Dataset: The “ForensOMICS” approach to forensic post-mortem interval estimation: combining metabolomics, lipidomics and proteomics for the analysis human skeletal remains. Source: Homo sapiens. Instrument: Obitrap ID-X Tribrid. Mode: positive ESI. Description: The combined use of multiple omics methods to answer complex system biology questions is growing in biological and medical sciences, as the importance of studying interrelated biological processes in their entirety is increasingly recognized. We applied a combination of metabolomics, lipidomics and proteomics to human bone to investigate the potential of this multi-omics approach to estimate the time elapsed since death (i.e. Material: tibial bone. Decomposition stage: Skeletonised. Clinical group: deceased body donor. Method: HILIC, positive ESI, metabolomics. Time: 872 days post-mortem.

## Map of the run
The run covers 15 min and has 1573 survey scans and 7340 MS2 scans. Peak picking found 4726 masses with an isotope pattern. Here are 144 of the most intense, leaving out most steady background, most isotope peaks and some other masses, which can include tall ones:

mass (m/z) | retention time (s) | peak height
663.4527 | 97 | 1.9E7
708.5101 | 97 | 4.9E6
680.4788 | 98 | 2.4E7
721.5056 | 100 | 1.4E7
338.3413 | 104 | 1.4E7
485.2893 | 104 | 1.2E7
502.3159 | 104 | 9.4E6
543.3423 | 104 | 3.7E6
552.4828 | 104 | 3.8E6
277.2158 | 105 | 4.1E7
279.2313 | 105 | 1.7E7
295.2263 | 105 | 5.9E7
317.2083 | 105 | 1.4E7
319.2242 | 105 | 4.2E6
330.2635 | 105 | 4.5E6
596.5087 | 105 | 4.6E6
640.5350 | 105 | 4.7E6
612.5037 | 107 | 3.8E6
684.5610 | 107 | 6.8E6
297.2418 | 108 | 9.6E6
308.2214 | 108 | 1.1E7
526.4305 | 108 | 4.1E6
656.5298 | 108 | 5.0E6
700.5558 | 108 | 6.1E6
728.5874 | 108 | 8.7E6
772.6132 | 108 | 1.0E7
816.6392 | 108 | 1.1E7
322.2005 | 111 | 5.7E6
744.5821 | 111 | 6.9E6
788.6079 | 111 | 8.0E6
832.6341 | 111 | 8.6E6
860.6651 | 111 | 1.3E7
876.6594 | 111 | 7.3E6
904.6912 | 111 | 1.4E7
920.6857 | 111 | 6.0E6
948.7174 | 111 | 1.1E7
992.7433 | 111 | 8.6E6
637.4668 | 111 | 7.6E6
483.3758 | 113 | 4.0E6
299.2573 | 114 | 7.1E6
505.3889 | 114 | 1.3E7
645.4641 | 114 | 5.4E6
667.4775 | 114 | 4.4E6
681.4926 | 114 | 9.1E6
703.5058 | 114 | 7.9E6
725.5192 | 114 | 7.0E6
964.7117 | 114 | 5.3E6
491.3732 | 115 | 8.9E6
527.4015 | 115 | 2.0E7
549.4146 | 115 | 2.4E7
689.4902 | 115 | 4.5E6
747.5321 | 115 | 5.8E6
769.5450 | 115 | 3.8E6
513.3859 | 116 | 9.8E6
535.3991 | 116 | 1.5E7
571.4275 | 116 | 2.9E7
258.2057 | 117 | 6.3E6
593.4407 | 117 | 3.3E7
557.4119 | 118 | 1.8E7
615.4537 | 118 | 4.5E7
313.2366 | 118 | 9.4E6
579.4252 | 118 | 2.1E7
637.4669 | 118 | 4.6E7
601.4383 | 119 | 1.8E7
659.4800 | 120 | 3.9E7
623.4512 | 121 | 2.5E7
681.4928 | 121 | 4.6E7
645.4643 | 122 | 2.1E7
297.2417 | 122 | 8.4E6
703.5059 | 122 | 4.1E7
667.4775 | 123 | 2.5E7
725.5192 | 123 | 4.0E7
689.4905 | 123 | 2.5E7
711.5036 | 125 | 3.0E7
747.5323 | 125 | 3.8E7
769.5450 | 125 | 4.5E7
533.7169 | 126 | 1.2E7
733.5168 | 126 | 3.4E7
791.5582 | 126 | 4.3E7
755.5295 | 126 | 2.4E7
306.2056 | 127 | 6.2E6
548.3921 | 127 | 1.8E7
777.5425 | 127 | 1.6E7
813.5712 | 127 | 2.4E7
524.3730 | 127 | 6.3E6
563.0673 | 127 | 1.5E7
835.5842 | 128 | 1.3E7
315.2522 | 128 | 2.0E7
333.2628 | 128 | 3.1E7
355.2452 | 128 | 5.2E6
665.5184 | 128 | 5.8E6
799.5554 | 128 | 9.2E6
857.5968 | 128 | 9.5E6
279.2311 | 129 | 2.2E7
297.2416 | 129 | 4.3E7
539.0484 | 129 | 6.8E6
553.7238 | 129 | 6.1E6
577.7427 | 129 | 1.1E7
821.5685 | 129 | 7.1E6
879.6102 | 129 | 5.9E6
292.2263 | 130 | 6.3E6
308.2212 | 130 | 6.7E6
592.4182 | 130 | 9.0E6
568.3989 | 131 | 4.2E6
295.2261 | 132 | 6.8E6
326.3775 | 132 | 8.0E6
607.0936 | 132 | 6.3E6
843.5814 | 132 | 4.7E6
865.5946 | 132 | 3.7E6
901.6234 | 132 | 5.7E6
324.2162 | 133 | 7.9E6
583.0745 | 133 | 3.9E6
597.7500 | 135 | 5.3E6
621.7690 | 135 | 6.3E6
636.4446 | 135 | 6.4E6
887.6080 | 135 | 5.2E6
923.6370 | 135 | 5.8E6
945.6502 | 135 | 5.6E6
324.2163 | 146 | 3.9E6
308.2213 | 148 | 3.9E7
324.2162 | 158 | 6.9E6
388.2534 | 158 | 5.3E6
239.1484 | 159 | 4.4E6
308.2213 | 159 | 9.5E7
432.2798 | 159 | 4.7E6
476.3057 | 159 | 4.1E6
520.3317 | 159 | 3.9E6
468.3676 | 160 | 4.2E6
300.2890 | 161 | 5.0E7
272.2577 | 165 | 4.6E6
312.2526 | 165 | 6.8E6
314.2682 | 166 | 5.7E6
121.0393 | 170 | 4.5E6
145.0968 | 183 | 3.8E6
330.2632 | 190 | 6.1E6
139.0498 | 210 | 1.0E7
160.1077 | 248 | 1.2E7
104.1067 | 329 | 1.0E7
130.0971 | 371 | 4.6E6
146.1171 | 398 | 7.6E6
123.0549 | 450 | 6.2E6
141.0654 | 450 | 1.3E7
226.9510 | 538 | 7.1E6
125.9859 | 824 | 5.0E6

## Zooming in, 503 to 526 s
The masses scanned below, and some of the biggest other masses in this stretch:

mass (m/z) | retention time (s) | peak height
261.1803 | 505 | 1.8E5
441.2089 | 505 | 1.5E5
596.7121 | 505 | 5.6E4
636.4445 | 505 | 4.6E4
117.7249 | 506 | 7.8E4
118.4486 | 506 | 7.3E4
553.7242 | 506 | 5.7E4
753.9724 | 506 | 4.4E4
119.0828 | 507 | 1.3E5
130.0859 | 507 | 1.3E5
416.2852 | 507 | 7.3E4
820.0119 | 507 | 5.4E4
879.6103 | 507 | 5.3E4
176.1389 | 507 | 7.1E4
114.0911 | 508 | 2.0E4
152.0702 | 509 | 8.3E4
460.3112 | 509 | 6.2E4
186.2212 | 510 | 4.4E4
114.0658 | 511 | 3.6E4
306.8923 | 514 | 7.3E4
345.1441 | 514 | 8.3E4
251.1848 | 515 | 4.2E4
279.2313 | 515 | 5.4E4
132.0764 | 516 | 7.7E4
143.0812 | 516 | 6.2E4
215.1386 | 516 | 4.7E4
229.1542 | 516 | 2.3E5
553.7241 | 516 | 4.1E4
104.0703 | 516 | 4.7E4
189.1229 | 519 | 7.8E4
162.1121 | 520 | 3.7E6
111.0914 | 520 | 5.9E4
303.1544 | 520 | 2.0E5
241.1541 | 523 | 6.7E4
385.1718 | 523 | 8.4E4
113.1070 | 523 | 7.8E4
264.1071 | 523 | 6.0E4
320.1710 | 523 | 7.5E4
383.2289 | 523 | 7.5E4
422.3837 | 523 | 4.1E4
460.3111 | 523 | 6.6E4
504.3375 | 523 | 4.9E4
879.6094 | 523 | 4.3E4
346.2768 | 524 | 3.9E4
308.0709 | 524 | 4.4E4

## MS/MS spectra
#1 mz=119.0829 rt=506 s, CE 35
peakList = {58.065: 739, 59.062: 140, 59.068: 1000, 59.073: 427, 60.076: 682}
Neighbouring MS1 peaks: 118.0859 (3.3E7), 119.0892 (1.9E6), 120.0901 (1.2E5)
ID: No formula scored well. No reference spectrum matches. The spectrum may be mixed.

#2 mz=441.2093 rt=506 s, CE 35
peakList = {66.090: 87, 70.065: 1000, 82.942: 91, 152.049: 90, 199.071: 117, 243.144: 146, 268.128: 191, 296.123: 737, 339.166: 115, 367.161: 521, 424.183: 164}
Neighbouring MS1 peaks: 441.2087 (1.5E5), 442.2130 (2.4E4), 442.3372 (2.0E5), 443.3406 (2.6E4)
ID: Precursor loses NH3 to 424.183. Tentative formulas, best first: C16H34N4O8P+, score 0.31. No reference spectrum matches.

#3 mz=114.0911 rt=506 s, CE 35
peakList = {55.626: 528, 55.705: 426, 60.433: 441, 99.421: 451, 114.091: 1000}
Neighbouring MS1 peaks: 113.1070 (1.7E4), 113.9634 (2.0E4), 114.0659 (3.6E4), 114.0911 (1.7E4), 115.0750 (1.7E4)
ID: The ion is C6H12NO+. This scan alone may not settle the call. The spectrum may be mixed.

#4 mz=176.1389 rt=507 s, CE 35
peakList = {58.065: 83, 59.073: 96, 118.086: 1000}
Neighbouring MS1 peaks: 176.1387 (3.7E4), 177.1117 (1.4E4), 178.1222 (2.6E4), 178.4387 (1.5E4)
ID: Peaks explained: 118.086 C5H12NO2+, 58.065 C3H8N+. Tentative composition C7H18N3O2+.

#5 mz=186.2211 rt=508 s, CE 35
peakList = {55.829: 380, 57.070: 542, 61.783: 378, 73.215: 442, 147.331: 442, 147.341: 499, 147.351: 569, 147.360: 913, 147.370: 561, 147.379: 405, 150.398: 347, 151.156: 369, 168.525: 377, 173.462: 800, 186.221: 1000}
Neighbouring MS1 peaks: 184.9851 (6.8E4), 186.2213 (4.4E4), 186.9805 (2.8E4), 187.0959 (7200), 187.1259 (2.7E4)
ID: The ion is C12H28N+. This scan alone may not settle the call. Some main peaks are unassigned, so the spectrum may be mixed.

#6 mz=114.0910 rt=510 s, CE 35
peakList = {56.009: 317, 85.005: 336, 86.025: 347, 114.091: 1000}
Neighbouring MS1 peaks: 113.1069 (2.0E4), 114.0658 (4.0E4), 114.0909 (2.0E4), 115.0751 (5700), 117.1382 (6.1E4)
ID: Tentative composition C6H12NO+. The spectrum may be mixed.

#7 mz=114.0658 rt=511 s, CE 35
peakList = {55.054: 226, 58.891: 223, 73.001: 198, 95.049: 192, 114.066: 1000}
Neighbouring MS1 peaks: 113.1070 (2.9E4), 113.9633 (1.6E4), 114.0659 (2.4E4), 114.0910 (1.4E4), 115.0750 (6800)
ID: Likely formula C4H7N3O ([M+H]+, ion C4H8N3O+). The spectrum may be mixed.

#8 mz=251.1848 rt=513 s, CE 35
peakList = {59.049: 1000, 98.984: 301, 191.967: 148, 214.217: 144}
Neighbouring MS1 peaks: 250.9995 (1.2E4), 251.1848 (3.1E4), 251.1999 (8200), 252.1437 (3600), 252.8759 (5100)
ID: Tentative composition C12H27O5+.
Structure candidates for C12H26O5 [M+H]+, most likely first: Tetrapropylene glycol, CC(O)COC(C)COC(C)COC(C)CO, p=0.40; other, p=0.60

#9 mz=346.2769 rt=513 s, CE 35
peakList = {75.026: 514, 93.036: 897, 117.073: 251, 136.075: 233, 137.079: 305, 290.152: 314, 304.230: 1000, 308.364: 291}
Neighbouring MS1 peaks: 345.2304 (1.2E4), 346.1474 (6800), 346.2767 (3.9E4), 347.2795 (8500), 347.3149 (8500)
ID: Precursor loses C3H6 to 304.230. Tentative formulas, best first: C19H40NO2S+, score 0.15. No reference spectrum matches.

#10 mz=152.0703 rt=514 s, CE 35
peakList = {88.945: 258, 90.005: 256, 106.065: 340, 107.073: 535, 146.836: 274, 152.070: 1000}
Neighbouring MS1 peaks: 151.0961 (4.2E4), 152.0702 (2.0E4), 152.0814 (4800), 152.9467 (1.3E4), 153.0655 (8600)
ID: Precursor loses CH2O2 to 106.065. Likely formula C8H9NO2 ([M+H]+, ion C8H10NO2+).
Structure candidates for C8H9NO2 [M+H]+, most likely first: N-Phenylglycine, O=C(O)CNc1ccccc1, p=0.41; 4-prop-2-ynyl-2,5-dihydro-1H-pyrrole-2-carboxylic acid, C#CCC1=CC(C(=O)O)NC1, p=0.04; other, p=0.55

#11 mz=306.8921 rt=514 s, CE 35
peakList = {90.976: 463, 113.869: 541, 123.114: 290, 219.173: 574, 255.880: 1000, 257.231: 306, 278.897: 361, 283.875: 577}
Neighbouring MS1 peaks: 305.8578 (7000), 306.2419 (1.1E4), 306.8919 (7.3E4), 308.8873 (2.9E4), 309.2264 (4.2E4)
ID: Reads as inorganic or metal-containing ion.

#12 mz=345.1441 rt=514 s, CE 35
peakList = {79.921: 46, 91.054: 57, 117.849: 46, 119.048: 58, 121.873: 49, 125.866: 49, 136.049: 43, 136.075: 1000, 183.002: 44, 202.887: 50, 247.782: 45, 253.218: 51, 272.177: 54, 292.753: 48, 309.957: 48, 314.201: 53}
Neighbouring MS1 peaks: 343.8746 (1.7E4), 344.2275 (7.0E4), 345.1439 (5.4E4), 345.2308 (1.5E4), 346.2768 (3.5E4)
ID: [M+H]+ of C18H20N2O5; a weak lead is Tyr-Tyr, NC(Cc1ccc(O)cc1)C(=O)NC(Cc1ccc(O)cc1)C(=O)O or something close to it. This scan alone may not settle the call.
Structure candidates for C18H20N2O5 [M+H]+, most likely first: Tyr-Tyr, NC(Cc1ccc(O)cc1)C(=O)NC(Cc1ccc(O)cc1)C(=O)O, p=0.37; other, p=0.63

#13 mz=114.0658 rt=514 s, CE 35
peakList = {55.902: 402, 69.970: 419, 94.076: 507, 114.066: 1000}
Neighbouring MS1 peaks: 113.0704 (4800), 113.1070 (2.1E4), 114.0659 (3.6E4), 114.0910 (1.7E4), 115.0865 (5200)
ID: Tentative composition C4H8N3O+. This scan alone may not settle the call.

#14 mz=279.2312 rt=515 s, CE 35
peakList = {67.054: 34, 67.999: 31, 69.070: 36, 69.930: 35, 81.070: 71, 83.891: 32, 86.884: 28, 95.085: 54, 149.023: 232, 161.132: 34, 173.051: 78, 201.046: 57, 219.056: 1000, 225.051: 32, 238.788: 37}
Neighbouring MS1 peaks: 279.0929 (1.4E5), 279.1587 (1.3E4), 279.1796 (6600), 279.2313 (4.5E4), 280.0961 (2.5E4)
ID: Tentative composition C18H31O2+. This spectrum alone may not be enough to confirm it. The spectrum may be mixed.

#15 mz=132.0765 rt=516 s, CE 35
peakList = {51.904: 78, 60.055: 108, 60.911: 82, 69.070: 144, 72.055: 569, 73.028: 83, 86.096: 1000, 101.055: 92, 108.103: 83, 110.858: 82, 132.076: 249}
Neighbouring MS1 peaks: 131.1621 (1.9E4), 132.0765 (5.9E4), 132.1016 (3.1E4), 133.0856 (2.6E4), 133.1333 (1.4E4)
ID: Precursor loses C2H4O2 to 72.055. Likely formula C4H9N3O2 ([M+H]+, ion C4H10N3O2+). Some main peaks are unassigned, so the spectrum may be mixed.

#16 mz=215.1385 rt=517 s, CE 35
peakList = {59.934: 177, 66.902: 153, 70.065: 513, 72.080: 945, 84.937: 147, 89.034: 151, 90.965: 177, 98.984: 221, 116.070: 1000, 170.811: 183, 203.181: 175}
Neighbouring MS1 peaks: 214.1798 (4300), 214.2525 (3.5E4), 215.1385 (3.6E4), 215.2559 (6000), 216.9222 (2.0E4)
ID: Assigned product ions: 116.070 C5H10NO2+, 89.034 C2H5N2O2+, 72.080 C4H10N+, 70.065 C4H8N+. [M+H]+ of C10H18N2O3; probably Valylproline, CC(C)C(N)C(=O)N1CCCC1C(=O)O or a near isomer. Likely class: Carboxylic acids and derivatives.

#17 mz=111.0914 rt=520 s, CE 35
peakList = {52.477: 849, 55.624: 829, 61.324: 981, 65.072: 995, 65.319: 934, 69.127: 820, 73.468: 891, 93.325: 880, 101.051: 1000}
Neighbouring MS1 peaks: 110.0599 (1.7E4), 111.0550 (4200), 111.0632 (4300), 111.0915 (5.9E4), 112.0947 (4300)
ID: The ion is C6H11N2+. This scan alone may not settle the call. Some main peaks are unassigned, so the spectrum may be mixed.

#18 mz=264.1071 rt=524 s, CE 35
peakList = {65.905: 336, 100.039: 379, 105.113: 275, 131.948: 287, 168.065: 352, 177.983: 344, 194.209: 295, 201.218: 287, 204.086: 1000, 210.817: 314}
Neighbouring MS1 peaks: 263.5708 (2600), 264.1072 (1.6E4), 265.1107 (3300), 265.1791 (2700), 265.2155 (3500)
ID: Precursor loses C2H4O2 to 204.086. Tentative composition C10H18NO7+. Some main peaks are unassigned, so the spectrum may be mixed.

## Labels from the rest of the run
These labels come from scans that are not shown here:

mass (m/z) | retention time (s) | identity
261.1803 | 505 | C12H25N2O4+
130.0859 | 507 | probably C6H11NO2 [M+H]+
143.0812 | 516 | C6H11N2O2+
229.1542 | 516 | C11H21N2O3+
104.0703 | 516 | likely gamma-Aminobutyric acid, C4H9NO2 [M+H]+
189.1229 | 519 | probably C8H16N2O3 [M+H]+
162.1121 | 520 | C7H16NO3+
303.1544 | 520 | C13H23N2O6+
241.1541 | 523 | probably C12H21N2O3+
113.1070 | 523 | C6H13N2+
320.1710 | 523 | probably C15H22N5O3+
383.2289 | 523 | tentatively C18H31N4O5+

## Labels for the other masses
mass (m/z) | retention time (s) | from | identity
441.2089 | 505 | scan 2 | unassigned
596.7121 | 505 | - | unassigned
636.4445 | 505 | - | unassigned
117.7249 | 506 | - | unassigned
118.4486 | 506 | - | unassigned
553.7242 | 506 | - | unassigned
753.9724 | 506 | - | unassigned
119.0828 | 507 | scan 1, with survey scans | probably an isotope peak of 118.0859
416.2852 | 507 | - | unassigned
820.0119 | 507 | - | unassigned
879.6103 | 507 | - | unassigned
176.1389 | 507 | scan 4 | tentatively C7H18N3O2+
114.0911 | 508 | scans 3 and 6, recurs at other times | probably C6H12NO+ (the spectrum may be mixed) (perhaps background, or a peak's tail)
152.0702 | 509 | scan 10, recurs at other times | probably C8H9NO2 [M+H]+ (perhaps background, or a peak's tail)
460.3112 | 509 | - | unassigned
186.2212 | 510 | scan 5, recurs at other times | probably C12H28N+ (the spectrum may be mixed) (perhaps background, or a peak's tail)
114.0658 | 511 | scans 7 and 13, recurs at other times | probably C4H7N3O [M+H]+ (the spectrum may be mixed) (perhaps background, or a peak's tail)
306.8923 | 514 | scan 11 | probably an inorganic or metal-containing ion
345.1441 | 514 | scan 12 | tentatively Tyr-Tyr or an isomer, C18H20N2O5 [M+H]+
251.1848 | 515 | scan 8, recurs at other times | tentatively C12H27O5+ (perhaps background, or a peak's tail)
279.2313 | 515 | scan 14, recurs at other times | tentatively C18H31O2+ (the spectrum may be mixed) (perhaps background, or a peak's tail)
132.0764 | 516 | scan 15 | probably C4H9N3O2 [M+H]+ (the spectrum may be mixed)
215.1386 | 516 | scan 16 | likely Valylproline or an isomer, C10H18N2O3 [M+H]+
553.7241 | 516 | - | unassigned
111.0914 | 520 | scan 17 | probably C6H11N2+ (the spectrum may be mixed)
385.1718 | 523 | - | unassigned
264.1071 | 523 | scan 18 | tentatively C10H18NO7+ (the spectrum may be mixed)
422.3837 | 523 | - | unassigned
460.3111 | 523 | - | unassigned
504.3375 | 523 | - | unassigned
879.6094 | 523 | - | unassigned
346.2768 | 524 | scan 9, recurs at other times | unassigned (perhaps background, or a peak's tail)
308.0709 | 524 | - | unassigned